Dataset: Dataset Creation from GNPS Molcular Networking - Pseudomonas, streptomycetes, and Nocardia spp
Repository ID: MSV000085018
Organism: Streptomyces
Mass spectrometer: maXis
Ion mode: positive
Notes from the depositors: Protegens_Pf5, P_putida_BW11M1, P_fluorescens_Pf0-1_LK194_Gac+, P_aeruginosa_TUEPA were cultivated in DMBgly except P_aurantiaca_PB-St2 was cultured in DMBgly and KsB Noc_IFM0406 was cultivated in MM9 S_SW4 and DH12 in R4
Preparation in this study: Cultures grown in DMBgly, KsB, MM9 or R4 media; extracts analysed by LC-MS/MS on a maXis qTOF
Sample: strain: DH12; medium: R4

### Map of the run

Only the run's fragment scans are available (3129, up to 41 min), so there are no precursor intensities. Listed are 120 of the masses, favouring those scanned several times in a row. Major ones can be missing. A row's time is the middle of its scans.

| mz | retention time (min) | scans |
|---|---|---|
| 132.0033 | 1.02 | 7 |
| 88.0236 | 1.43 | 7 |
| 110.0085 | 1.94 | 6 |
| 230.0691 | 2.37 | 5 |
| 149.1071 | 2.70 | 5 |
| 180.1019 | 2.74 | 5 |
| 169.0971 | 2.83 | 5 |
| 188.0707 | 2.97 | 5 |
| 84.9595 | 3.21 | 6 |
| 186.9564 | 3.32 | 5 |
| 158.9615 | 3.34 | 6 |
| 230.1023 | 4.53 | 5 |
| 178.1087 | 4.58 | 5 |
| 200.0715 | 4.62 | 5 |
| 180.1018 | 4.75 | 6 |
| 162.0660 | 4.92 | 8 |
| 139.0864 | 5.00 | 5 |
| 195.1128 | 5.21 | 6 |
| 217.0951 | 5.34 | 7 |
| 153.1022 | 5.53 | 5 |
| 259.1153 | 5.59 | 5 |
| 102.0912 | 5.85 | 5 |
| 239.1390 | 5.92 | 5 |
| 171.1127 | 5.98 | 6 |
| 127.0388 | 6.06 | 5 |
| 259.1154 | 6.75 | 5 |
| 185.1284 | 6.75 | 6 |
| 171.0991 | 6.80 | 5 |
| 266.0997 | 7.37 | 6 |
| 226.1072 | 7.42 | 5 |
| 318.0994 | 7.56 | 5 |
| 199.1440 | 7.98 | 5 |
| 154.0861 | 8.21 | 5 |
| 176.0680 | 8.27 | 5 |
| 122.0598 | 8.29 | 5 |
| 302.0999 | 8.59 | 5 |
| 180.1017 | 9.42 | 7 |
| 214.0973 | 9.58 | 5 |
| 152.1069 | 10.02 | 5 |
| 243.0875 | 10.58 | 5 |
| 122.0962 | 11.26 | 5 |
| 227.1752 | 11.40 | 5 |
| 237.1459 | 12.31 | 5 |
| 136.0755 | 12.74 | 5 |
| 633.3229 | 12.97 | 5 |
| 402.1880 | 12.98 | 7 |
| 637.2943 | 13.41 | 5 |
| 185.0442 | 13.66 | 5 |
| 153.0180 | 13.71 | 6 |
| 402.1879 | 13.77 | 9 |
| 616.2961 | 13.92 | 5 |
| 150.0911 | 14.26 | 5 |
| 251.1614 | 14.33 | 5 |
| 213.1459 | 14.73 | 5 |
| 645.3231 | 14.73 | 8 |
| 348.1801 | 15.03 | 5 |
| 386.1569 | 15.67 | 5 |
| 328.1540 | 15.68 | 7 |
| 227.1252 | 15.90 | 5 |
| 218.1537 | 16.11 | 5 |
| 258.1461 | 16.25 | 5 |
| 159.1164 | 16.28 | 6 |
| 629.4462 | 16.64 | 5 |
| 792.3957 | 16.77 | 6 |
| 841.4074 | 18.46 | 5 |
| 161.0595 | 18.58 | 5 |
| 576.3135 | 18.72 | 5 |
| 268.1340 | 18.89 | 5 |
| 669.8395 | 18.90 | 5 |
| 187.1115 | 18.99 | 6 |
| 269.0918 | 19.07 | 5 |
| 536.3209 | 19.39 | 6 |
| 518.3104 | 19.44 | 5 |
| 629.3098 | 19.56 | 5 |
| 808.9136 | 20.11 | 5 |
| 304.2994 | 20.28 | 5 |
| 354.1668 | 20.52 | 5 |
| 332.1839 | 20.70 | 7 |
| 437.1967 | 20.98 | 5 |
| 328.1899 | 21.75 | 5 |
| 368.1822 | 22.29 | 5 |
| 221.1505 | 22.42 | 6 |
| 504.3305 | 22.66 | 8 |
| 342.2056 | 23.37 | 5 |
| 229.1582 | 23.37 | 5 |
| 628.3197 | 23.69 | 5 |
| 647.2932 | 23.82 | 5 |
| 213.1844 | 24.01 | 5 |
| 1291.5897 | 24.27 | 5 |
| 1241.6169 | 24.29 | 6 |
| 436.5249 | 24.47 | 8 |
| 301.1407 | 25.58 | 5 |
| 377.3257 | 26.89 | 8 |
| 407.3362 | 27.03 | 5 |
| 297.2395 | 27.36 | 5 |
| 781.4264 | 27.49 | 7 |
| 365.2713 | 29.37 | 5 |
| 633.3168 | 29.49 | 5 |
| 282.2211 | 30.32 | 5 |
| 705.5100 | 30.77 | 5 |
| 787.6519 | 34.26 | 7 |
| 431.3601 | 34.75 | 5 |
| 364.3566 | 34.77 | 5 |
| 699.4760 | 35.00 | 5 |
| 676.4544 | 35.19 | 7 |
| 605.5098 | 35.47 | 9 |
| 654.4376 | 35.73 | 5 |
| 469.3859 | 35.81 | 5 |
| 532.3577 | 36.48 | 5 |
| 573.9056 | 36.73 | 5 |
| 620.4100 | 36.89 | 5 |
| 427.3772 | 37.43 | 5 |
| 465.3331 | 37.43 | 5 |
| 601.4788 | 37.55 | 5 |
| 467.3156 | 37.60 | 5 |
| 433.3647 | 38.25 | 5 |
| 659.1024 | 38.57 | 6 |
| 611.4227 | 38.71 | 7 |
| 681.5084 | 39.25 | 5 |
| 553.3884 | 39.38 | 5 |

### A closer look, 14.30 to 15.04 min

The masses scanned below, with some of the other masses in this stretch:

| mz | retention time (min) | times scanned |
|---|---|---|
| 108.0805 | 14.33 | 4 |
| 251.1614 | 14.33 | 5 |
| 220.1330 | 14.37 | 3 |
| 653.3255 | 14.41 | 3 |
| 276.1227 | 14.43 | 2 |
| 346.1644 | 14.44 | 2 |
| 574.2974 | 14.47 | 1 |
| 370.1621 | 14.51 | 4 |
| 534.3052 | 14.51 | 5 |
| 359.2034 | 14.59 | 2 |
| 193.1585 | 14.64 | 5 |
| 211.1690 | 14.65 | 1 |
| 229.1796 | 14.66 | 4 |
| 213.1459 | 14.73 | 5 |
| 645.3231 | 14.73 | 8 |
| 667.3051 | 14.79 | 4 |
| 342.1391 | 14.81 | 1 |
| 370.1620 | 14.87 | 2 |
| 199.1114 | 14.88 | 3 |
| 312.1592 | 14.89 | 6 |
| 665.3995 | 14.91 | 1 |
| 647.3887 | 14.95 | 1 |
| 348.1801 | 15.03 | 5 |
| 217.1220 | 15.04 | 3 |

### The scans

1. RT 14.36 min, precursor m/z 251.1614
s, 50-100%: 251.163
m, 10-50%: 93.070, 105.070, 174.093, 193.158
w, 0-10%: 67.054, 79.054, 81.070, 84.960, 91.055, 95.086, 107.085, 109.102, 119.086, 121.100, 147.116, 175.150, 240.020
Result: Low-mass fragments fit 109.102 C8H13+, 95.086 C7H11+, 81.070 C6H9+, 67.054 C5H7+. No confident formula. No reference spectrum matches.

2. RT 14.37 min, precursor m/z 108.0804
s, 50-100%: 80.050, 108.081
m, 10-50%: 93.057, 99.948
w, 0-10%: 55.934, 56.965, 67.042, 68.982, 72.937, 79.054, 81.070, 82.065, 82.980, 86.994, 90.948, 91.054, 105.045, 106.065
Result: Composition C7H10N+; not identified further. Possibly formed in the source.
Annotated peaks: 79.054 = C6H7+ (loss of CH3N); 80.050 = C5H6N+ (loss of C2H4); 81.070 = C6H9+ (loss of HCN); 91.054 = C7H7+ (loss of NH3); 93.057 = C6H7N+•; 108.081 = C7H10N+ precursor

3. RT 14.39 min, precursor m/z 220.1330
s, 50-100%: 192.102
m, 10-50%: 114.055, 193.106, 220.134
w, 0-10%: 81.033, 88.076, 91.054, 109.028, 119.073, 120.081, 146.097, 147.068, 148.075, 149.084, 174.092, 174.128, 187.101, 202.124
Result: Likely formula C13H17NO2 ([M+H]+, ion C13H18NO2+).
Annotated peaks: 81.033 = C5H5O+ (loss of C8H13NO); 114.055 = C5H8NO2+ (loss of C8H10); 174.092 = C11H12NO+ (loss of C2H6O); 174.128 = C12H16N+ (loss of CH2O2); 192.102 = C11H14NO2+ (loss of C2H4); 202.124 = C13H16NO+ (loss of H2O); 220.134 = C13H18NO2+ precursor

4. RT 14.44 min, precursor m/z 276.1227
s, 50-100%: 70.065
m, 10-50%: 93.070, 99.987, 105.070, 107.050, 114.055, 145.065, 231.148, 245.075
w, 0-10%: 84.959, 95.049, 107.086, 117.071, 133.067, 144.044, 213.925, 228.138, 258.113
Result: Composition C15H18NO4+; not identified further.
Annotated peaks: 70.065 = C4H8N+; 93.070 = C7H9+ (loss of C8H9NO4); 95.049 = C6H7O+ (loss of C9H11NO3); 105.070 = C8H9+ (loss of C7H9NO4); 107.050 = C7H7O+ (loss of C8H11NO3); 107.086 = C8H11+ (loss of C7H7NO4); 114.055 = C5H8NO2+ (loss of C10H10O2); 117.071 = C9H9+ (loss of C6H9NO4); 144.044 = C9H6NO+ (loss of C6H12O3); 145.065 = C10H9O+ (loss of C5H9NO3); 258.113 = C15H16NO3+ (loss of H2O)

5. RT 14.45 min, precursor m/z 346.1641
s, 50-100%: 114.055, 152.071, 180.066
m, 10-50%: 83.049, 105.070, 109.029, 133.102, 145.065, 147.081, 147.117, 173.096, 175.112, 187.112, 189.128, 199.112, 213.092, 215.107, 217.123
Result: Likely formula C19H23NO5 ([M+H]+, ion C19H24NO5+).
Annotated peaks: 83.049 = C5H7O+; 105.070 = C8H9+; 109.029 = C6H5O2+; 114.055 = C5H8NO2+; 133.102 = C10H13+; 145.065 = C10H9O+; 147.081 = C10H11O+ (loss of C9H13NO4); 147.117 = C11H15+ (loss of C8H9NO5); 152.071 = C8H10NO2+ (loss of C11H14O3); 173.096 = C12H13O+ (loss of C7H11NO4); 175.112 = C12H15O+ (loss of C7H9NO4); 180.066 = C9H10NO3+ (loss of C10H14O2); 187.112 = C13H15O+ (loss of C6H9NO4); 189.128 = C13H17O+ (loss of C6H7NO4); 199.112 = C14H15O+ (loss of C5H9NO4); 213.092 = C14H13O2+ (loss of C5H11NO3); 215.107 = C14H15O2+ (loss of C5H9NO3); 217.123 = C14H17O2+ (loss of C5H7NO3)

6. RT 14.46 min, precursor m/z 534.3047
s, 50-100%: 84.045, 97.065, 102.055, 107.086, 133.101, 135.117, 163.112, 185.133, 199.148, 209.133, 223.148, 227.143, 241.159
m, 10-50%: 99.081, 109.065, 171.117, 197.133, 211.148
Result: Composition C29H44NO8+; not identified further.
Annotated peaks: 84.045 = C4H6NO+; 97.065 = C6H9O+; 99.081 = C6H11O+; 102.055 = C4H8NO2+; 107.086 = C8H11+; 109.065 = C7H9O+; 133.101 = C10H13+; 135.117 = C10H15+; 163.112 = C11H15O+; 171.117 = C13H15+; 185.133 = C14H17+; 197.133 = C15H17+; 199.148 = C15H19+; 209.133 = C16H17+; 211.148 = C16H19+; 223.148 = C17H19+; 227.143 = C16H19O+; 241.159 = C17H21O+

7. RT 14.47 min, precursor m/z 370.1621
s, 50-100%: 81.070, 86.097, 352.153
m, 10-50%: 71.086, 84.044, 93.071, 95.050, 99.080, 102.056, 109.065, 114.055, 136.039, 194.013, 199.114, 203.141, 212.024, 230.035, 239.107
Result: Tentative composition C19H25NNaO5+. A better scan would help confirm this.
Annotated peaks: 71.086 = C5H11+; 81.070 = C6H9+; 84.044 = C4H6NO+; 86.097 = C5H12N+; 93.071 = C7H9+; 95.050 = C6H7O+; 99.080 = C6H11O+; 102.056 = C4H8NO2+; 109.065 = C7H9O+; 114.055 = C5H8NO2+; 136.039 = C7H6NO2+; 203.141 = C12H20NaO+ (loss of C7H5NO4); 239.107 = C16H15O2+; 352.153 = C19H23NNaO4+ (loss of H2O)

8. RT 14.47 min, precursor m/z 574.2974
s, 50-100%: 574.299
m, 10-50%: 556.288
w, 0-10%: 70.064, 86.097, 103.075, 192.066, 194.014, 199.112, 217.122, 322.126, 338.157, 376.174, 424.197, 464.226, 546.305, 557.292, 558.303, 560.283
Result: Tentative composition C29H45NNaO9+.
Annotated peaks: 70.064 = C4H8N+; 86.097 = C5H12N+; 103.075 = C5H11O2+; 192.066 = C10H10NO3+; 199.112 = C14H15O+; 217.122 = C14H17O2+; 322.126 = C14H21NNaO6+; 338.157 = C15H25NNaO6+; 376.174 = C18H27NNaO6+ (loss of C11H18O3); 424.197 = C21H30NO8+ (loss of C8H15NaO); 464.226 = C22H35NNaO8+ (loss of C7H10O); 546.305 = C28H45NNaO8+ (loss of CO); 556.288 = C29H43NNaO8+ (loss of H2O); 560.283 = C28H43NNaO9+ (loss of CH2); 574.299 = C29H45NNaO9+ precursor

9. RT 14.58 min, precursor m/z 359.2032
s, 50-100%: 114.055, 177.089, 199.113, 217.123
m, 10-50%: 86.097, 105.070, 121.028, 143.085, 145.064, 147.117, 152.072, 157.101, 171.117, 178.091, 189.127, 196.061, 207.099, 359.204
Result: Composition C14H27N6O5+; not identified further. Likely class: Organonitrogen compounds. A better scan would help confirm this.
Annotated peaks: 86.097 = C5H12N+; 105.070 = C8H9+; 114.055 = C5H8NO2+; 121.028 = C7H5O2+; 145.064 = C10H9O+; 177.089 = C7H9N6+; 196.061 = C9H10NO4+ (loss of C5H17N5O); 359.204 = C14H27N6O5+ precursor

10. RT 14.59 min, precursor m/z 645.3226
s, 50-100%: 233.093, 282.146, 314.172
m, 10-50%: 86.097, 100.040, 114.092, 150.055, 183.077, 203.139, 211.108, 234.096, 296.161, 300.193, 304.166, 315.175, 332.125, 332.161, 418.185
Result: Low-mass fragments fit 114.092 C6H12NO+, 100.040 C4H6NO2+, 86.097 C5H12N+. Possible markers: 86.097 (leucine or isoleucine immonium). No confident formula. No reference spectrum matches.

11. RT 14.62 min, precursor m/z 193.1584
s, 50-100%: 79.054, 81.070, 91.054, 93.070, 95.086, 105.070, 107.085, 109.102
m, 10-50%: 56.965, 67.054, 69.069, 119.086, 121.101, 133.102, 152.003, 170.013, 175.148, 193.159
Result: Neutral losses: H2O to 175.148. Low-mass fragments fit 133.102 C10H13+, 121.101 C9H13+, 119.086 C9H11+, 109.102 C8H13+, 107.085 C8H11+, 105.070 C8H9+, 95.086 C7H11+, 93.070 C7H9+, 91.054 C7H7+, 81.070 C6H9+, 79.054 C6H7+, 69.069 C5H9+, 67.054 C5H7+. Possible markers: 91.054 (benzyl or tropylium). No confident formula. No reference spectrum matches.

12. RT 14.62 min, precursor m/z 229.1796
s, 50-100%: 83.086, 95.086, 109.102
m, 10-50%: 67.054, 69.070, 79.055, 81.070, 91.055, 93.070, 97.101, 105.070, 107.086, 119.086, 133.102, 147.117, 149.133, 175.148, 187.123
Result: Level 3: related to the [M+H]+ ion of 12-Hydroxy lauric acid, O=C(O)CCCCCCCCCCCO, with +C (+12.0000 Da). (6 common, 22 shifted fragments) That gives C13H24O3 ([M+H]+). The scaffold is a hypothesis.
Annotated peaks: 67.054 = C5H7+ (loss of C8H18O3); 69.070 = C5H9+ (loss of C8H16O3); 79.055 = C6H7+; 81.070 = C6H9+ (loss of C7H16O3); 83.086 = C6H11+ (loss of C7H14O3); 91.055 = C7H7+; 93.070 = C7H9+; 95.086 = C7H11+ (loss of C6H14O3); 97.101 = C7H13+ (loss of C6H12O3); 105.070 = C8H9+; 107.086 = C8H11+; 109.102 = C8H13+ (loss of C5H12O3); 119.086 = C9H11+; 133.102 = C10H13+; 147.117 = C11H15+; 175.148 = C13H19+ (loss of 3 H2O)

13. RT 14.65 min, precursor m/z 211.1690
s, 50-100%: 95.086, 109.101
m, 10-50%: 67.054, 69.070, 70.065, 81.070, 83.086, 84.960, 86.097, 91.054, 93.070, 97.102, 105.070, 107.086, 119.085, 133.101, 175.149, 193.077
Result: Neutral losses: 2 H2O to 175.149. Low-mass fragments fit 109.101 C8H13+, 107.086 C8H11+, 97.102 C7H13+, 95.086 C7H11+, 93.070 C7H9+, 83.086 C6H11+, 81.070 C6H9+, 69.070 C5H9+, 67.054 C5H7+. No confident formula. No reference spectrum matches.

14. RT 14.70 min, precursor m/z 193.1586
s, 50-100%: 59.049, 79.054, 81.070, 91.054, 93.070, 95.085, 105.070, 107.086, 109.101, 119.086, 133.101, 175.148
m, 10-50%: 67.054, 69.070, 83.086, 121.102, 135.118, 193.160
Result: Comes out with scan 12, and together they fit one molecule, C13H24O3, as [M+H]+ there and [M+H-2H2O]+ here. That would make the ion C13H21O+.
Annotated peaks: 59.049 = C3H7O+ (loss of C10H14); 67.054 = C5H7+ (loss of C8H14O); 69.070 = C5H9+ (loss of C8H12O); 79.054 = C6H7+ (loss of C7H14O); 81.070 = C6H9+ (loss of C7H12O); 83.086 = C6H11+ (loss of C7H10O); 91.054 = C7H7+ (loss of C6H14O); 93.070 = C7H9+ (loss of C6H12O); 95.085 = C7H11+ (loss of C6H10O); 105.070 = C8H9+ (loss of C5H12O); 107.086 = C8H11+ (loss of C5H10O); 109.101 = C8H13+ (loss of C5H8O); 119.086 = C9H11+ (loss of C4H10O); 121.102 = C9H13+ (loss of C4H8O); 133.101 = C10H13+ (loss of C3H8O); 175.148 = C13H19+ (loss of H2O); 193.160 = C13H21O+ precursor

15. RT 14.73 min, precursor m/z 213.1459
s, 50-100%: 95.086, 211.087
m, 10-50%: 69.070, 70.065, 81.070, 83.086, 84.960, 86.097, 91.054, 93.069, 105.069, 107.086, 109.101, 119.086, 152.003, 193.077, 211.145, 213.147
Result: No confident formula. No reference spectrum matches.

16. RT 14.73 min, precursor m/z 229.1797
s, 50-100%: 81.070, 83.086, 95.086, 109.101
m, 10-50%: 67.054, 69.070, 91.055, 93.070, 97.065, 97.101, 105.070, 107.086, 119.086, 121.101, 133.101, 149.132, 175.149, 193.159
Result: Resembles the [M+H]+ spectrum of 12-Hydroxy lauric acid (O=C(O)CCCCCCCCCCCO, m/z 217.1798); the precursor differs by +C. 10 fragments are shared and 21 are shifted. So [M+H]+ of C13H24O3. Treat the relationship as a lead only.
Annotated peaks: 67.054 = C5H7+ (loss of C8H18O3); 69.070 = C5H9+ (loss of C8H16O3); 81.070 = C6H9+ (loss of C7H16O3); 83.086 = C6H11+ (loss of C7H14O3); 91.055 = C7H7+; 93.070 = C7H9+; 95.086 = C7H11+ (loss of C6H14O3); 97.065 = C6H9O+ (loss of C7H16O2); 97.101 = C7H13+ (loss of C6H12O3); 105.070 = C8H9+; 107.086 = C8H11+; 109.101 = C8H13+ (loss of C5H12O3); 119.086 = C9H11+; 121.101 = C9H13+; 133.101 = C10H13+; 175.149 = C13H19+ (loss of 3 H2O); 193.159 = C13H21O+ (loss of 2 H2O)

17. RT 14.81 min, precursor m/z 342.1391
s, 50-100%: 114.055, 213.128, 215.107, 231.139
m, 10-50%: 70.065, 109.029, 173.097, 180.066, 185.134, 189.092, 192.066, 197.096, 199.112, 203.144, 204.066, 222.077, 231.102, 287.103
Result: Low-mass fragments fit 114.055 C5H8NO2+, 109.029 C6H5O2+, 70.065 C4H8N+. Possible markers: 70.065 (proline immonium). No confident formula. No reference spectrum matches.

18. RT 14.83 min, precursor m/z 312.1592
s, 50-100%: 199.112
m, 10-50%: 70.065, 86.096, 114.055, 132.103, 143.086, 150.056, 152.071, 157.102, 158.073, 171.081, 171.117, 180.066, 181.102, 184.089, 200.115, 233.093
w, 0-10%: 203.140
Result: Composition C19H22NO3+; not identified further.
Annotated peaks: 70.065 = C4H8N+; 86.096 = C5H12N+; 114.055 = C5H8NO2+ (loss of C14H14O); 132.103 = C6H14NO2+ (loss of C13H8O); 143.086 = C11H11+ (loss of C8H11NO3); 150.056 = C8H8NO2+ (loss of C11H14O); 152.071 = C8H10NO2+ (loss of C11H12O); 157.102 = C12H13+ (loss of C7H9NO3); 158.073 = C11H10O+•; 171.081 = C12H11O+ (loss of C7H11NO2); 171.117 = C13H15+ (loss of C6H7NO3); 180.066 = C9H10NO3+ (loss of C10H12); 181.102 = C14H13+ (loss of C5H9NO3); 184.089 = C13H12O+•; 199.112 = C14H15O+ (loss of C5H7NO2)

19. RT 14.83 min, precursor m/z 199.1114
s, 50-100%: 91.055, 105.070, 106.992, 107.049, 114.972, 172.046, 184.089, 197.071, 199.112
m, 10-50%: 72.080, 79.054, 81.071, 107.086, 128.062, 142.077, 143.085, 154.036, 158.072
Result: Low-mass fragments fit 143.085 C11H11+, 107.086 C8H11+, 107.049 C7H7O+, 105.070 C8H9+, 91.055 C7H7+, 79.054 C6H7+. Possible markers: 91.055 (benzyl or tropylium). No confident formula. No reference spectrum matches.

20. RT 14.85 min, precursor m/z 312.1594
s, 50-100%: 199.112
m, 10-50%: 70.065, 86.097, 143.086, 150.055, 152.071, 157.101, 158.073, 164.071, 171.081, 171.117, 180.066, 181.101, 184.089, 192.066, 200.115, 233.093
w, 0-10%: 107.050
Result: Composition C19H22NO3+; not identified further.
Annotated peaks: 70.065 = C4H8N+; 86.097 = C5H12N+; 107.050 = C7H7O+; 143.086 = C11H11+ (loss of C8H11NO3); 150.055 = C8H8NO2+ (loss of C11H14O); 152.071 = C8H10NO2+ (loss of C11H12O); 157.101 = C12H13+ (loss of C7H9NO3); 158.073 = C11H10O+•; 164.071 = C9H10NO2+ (loss of C10H12O); 171.081 = C12H11O+ (loss of C7H11NO2); 171.117 = C13H15+ (loss of C6H7NO3); 180.066 = C9H10NO3+ (loss of C10H12); 181.101 = C14H13+ (loss of C5H9NO3); 184.089 = C13H12O+•; 192.066 = C10H10NO3+ (loss of C9H12); 199.112 = C14H15O+ (loss of C5H7NO2)

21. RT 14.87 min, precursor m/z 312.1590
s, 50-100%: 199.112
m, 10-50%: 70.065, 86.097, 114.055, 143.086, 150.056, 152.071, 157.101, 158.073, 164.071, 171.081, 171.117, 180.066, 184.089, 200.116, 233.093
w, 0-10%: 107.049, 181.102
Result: Composition C19H22NO3+; not identified further.
Annotated peaks: 70.065 = C4H8N+; 86.097 = C5H12N+; 107.049 = C7H7O+; 114.055 = C5H8NO2+ (loss of C14H14O); 143.086 = C11H11+ (loss of C8H11NO3); 150.056 = C8H8NO2+ (loss of C11H14O); 152.071 = C8H10NO2+ (loss of C11H12O); 157.101 = C12H13+ (loss of C7H9NO3); 158.073 = C11H10O+•; 164.071 = C9H10NO2+ (loss of C10H12O); 171.081 = C12H11O+ (loss of C7H11NO2); 171.117 = C13H15+ (loss of C6H7NO3); 180.066 = C9H10NO3+ (loss of C10H12); 181.102 = C14H13+ (loss of C5H9NO3); 184.089 = C13H12O+•; 199.112 = C14H15O+ (loss of C5H7NO2)

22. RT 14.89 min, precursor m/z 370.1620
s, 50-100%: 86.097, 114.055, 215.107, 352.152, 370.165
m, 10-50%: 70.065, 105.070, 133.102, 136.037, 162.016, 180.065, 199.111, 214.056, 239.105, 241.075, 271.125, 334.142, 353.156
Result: Tentative composition C19H25NNaO5+.
Annotated peaks: 70.065 = C4H8N+; 86.097 = C5H12N+; 105.070 = C8H9+; 114.055 = C5H8NO2+; 133.102 = C10H13+; 136.037 = C5H7NNaO2+; 162.016 = C6H5NNaO3+; 180.065 = C9H10NO3+ (loss of C10H15NaO2); 215.107 = C14H15O2+ (loss of C5H10NNaO3); 239.105 = C14H16NaO2+ (loss of C5H9NO3); 352.152 = C19H23NNaO4+ (loss of H2O); 370.165 = C19H25NNaO5+ precursor

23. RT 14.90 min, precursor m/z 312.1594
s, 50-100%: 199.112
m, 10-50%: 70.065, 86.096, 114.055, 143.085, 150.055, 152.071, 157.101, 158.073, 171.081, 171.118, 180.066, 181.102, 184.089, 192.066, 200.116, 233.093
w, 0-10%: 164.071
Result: Composition C19H22NO3+; not identified further.
Annotated peaks: 70.065 = C4H8N+; 86.096 = C5H12N+; 114.055 = C5H8NO2+ (loss of C14H14O); 143.085 = C11H11+ (loss of C8H11NO3); 150.055 = C8H8NO2+ (loss of C11H14O); 152.071 = C8H10NO2+ (loss of C11H12O); 157.101 = C12H13+ (loss of C7H9NO3); 158.073 = C11H10O+•; 164.071 = C9H10NO2+ (loss of C10H12O); 171.081 = C12H11O+ (loss of C7H11NO2); 171.118 = C13H15+ (loss of C6H7NO3); 180.066 = C9H10NO3+ (loss of C10H12); 181.102 = C14H13+ (loss of C5H9NO3); 184.089 = C13H12O+•; 192.066 = C10H10NO3+ (loss of C9H12); 199.112 = C14H15O+ (loss of C5H7NO2)

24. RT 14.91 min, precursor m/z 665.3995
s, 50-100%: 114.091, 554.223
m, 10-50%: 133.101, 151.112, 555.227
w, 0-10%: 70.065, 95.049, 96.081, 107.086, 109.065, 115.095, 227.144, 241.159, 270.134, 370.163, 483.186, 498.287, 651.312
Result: Tentative composition C35H57N2O10+.
Annotated peaks: 70.065 = C4H8N+; 95.049 = C6H7O+; 96.081 = C6H10N+; 107.086 = C8H11+; 109.065 = C7H9O+; 114.091 = C6H12NO+; 133.101 = C10H13+; 151.112 = C10H15O+; 227.144 = C16H19O+; 241.159 = C17H21O+

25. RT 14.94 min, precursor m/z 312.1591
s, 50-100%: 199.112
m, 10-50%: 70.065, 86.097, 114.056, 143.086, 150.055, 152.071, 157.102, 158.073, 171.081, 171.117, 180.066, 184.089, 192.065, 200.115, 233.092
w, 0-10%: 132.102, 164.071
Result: Composition C19H22NO3+; not identified further.
Annotated peaks: 70.065 = C4H8N+; 86.097 = C5H12N+; 114.056 = C5H8NO2+ (loss of C14H14O); 132.102 = C6H14NO2+ (loss of C13H8O); 143.086 = C11H11+ (loss of C8H11NO3); 150.055 = C8H8NO2+ (loss of C11H14O); 152.071 = C8H10NO2+ (loss of C11H12O); 157.102 = C12H13+ (loss of C7H9NO3); 158.073 = C11H10O+•; 164.071 = C9H10NO2+ (loss of C10H12O); 171.081 = C12H11O+ (loss of C7H11NO2); 171.117 = C13H15+ (loss of C6H7NO3); 180.066 = C9H10NO3+ (loss of C10H12); 184.089 = C13H12O+•; 192.065 = C10H10NO3+ (loss of C9H12); 199.112 = C14H15O+ (loss of C5H7NO2)

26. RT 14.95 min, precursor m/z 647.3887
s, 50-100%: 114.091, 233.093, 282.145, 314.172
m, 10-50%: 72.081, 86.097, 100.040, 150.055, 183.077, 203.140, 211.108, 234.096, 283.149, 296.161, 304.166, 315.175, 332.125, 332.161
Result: Low-mass fragments fit 114.091 C6H12NO+, 100.040 C4H6NO2+, 86.097 C5H12N+, 72.081 C4H10N+. Possible markers: 86.097 (leucine or isoleucine immonium). No confident formula. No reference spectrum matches.

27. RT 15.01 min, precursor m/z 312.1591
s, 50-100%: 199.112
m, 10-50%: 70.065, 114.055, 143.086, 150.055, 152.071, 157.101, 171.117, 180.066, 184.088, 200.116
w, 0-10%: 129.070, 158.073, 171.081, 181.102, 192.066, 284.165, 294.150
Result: Composition C19H22NO3+; not identified further.
Annotated peaks: 70.065 = C4H8N+; 114.055 = C5H8NO2+ (loss of C14H14O); 129.070 = C10H9+ (loss of C9H13NO3); 143.086 = C11H11+ (loss of C8H11NO3); 150.055 = C8H8NO2+ (loss of C11H14O); 152.071 = C8H10NO2+ (loss of C11H12O); 157.101 = C12H13+ (loss of C7H9NO3); 171.081 = C12H11O+ (loss of C7H11NO2); 171.117 = C13H15+ (loss of C6H7NO3); 180.066 = C9H10NO3+ (loss of C10H12); 181.102 = C14H13+ (loss of C5H9NO3); 184.088 = C13H12O+•; 192.066 = C10H10NO3+ (loss of C9H12); 199.112 = C14H15O+ (loss of C5H7NO2); 284.165 = C18H22NO2+ (loss of CO); 294.150 = C19H20NO2+ (loss of H2O)

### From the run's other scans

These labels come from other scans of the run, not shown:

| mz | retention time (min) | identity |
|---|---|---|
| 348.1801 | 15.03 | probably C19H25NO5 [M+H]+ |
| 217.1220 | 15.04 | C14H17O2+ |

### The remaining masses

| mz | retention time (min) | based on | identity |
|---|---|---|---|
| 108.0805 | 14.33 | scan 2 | C7H10N+ |
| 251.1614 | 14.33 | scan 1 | unlabelled |
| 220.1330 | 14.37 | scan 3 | probably C13H17NO2 [M+H]+ |
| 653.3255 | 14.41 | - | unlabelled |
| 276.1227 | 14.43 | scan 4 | C15H18NO4+ |
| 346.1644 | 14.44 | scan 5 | probably C19H23NO5 [M+H]+ |
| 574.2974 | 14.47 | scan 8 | tentatively C29H45NNaO9+ |
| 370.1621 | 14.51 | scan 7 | tentatively C19H25NNaO5+ |
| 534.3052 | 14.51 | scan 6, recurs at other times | C29H44NO8+ (perhaps background, or a peak's tail) |
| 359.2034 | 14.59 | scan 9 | probably C14H27N6O5+ |
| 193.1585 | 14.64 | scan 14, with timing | probably [M+H-2H2O]+ of the molecule that gives 229.1796 (C13H24O3) |
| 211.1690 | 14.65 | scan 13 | unlabelled |
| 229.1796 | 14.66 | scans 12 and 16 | probably C13H24O3 [M+H]+ |
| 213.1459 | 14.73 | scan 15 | unlabelled |
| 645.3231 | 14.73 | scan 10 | unlabelled |
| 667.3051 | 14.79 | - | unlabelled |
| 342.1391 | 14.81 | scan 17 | unlabelled |
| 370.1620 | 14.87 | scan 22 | tentatively C19H25NNaO5+ |
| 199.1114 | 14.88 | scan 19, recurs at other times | unlabelled (perhaps background, or a peak's tail) |
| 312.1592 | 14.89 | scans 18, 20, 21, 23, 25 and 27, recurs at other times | C19H22NO3+ (perhaps background, or a peak's tail) |
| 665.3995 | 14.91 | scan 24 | tentatively C35H57N2O10+ |
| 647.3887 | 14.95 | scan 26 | unlabelled |

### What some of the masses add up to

- At 14.66 min, 2 masses probably come from one molecule, C13H24O3: 229.1796 [M+H]+ and 193.1585 [M+H-2H2O]+.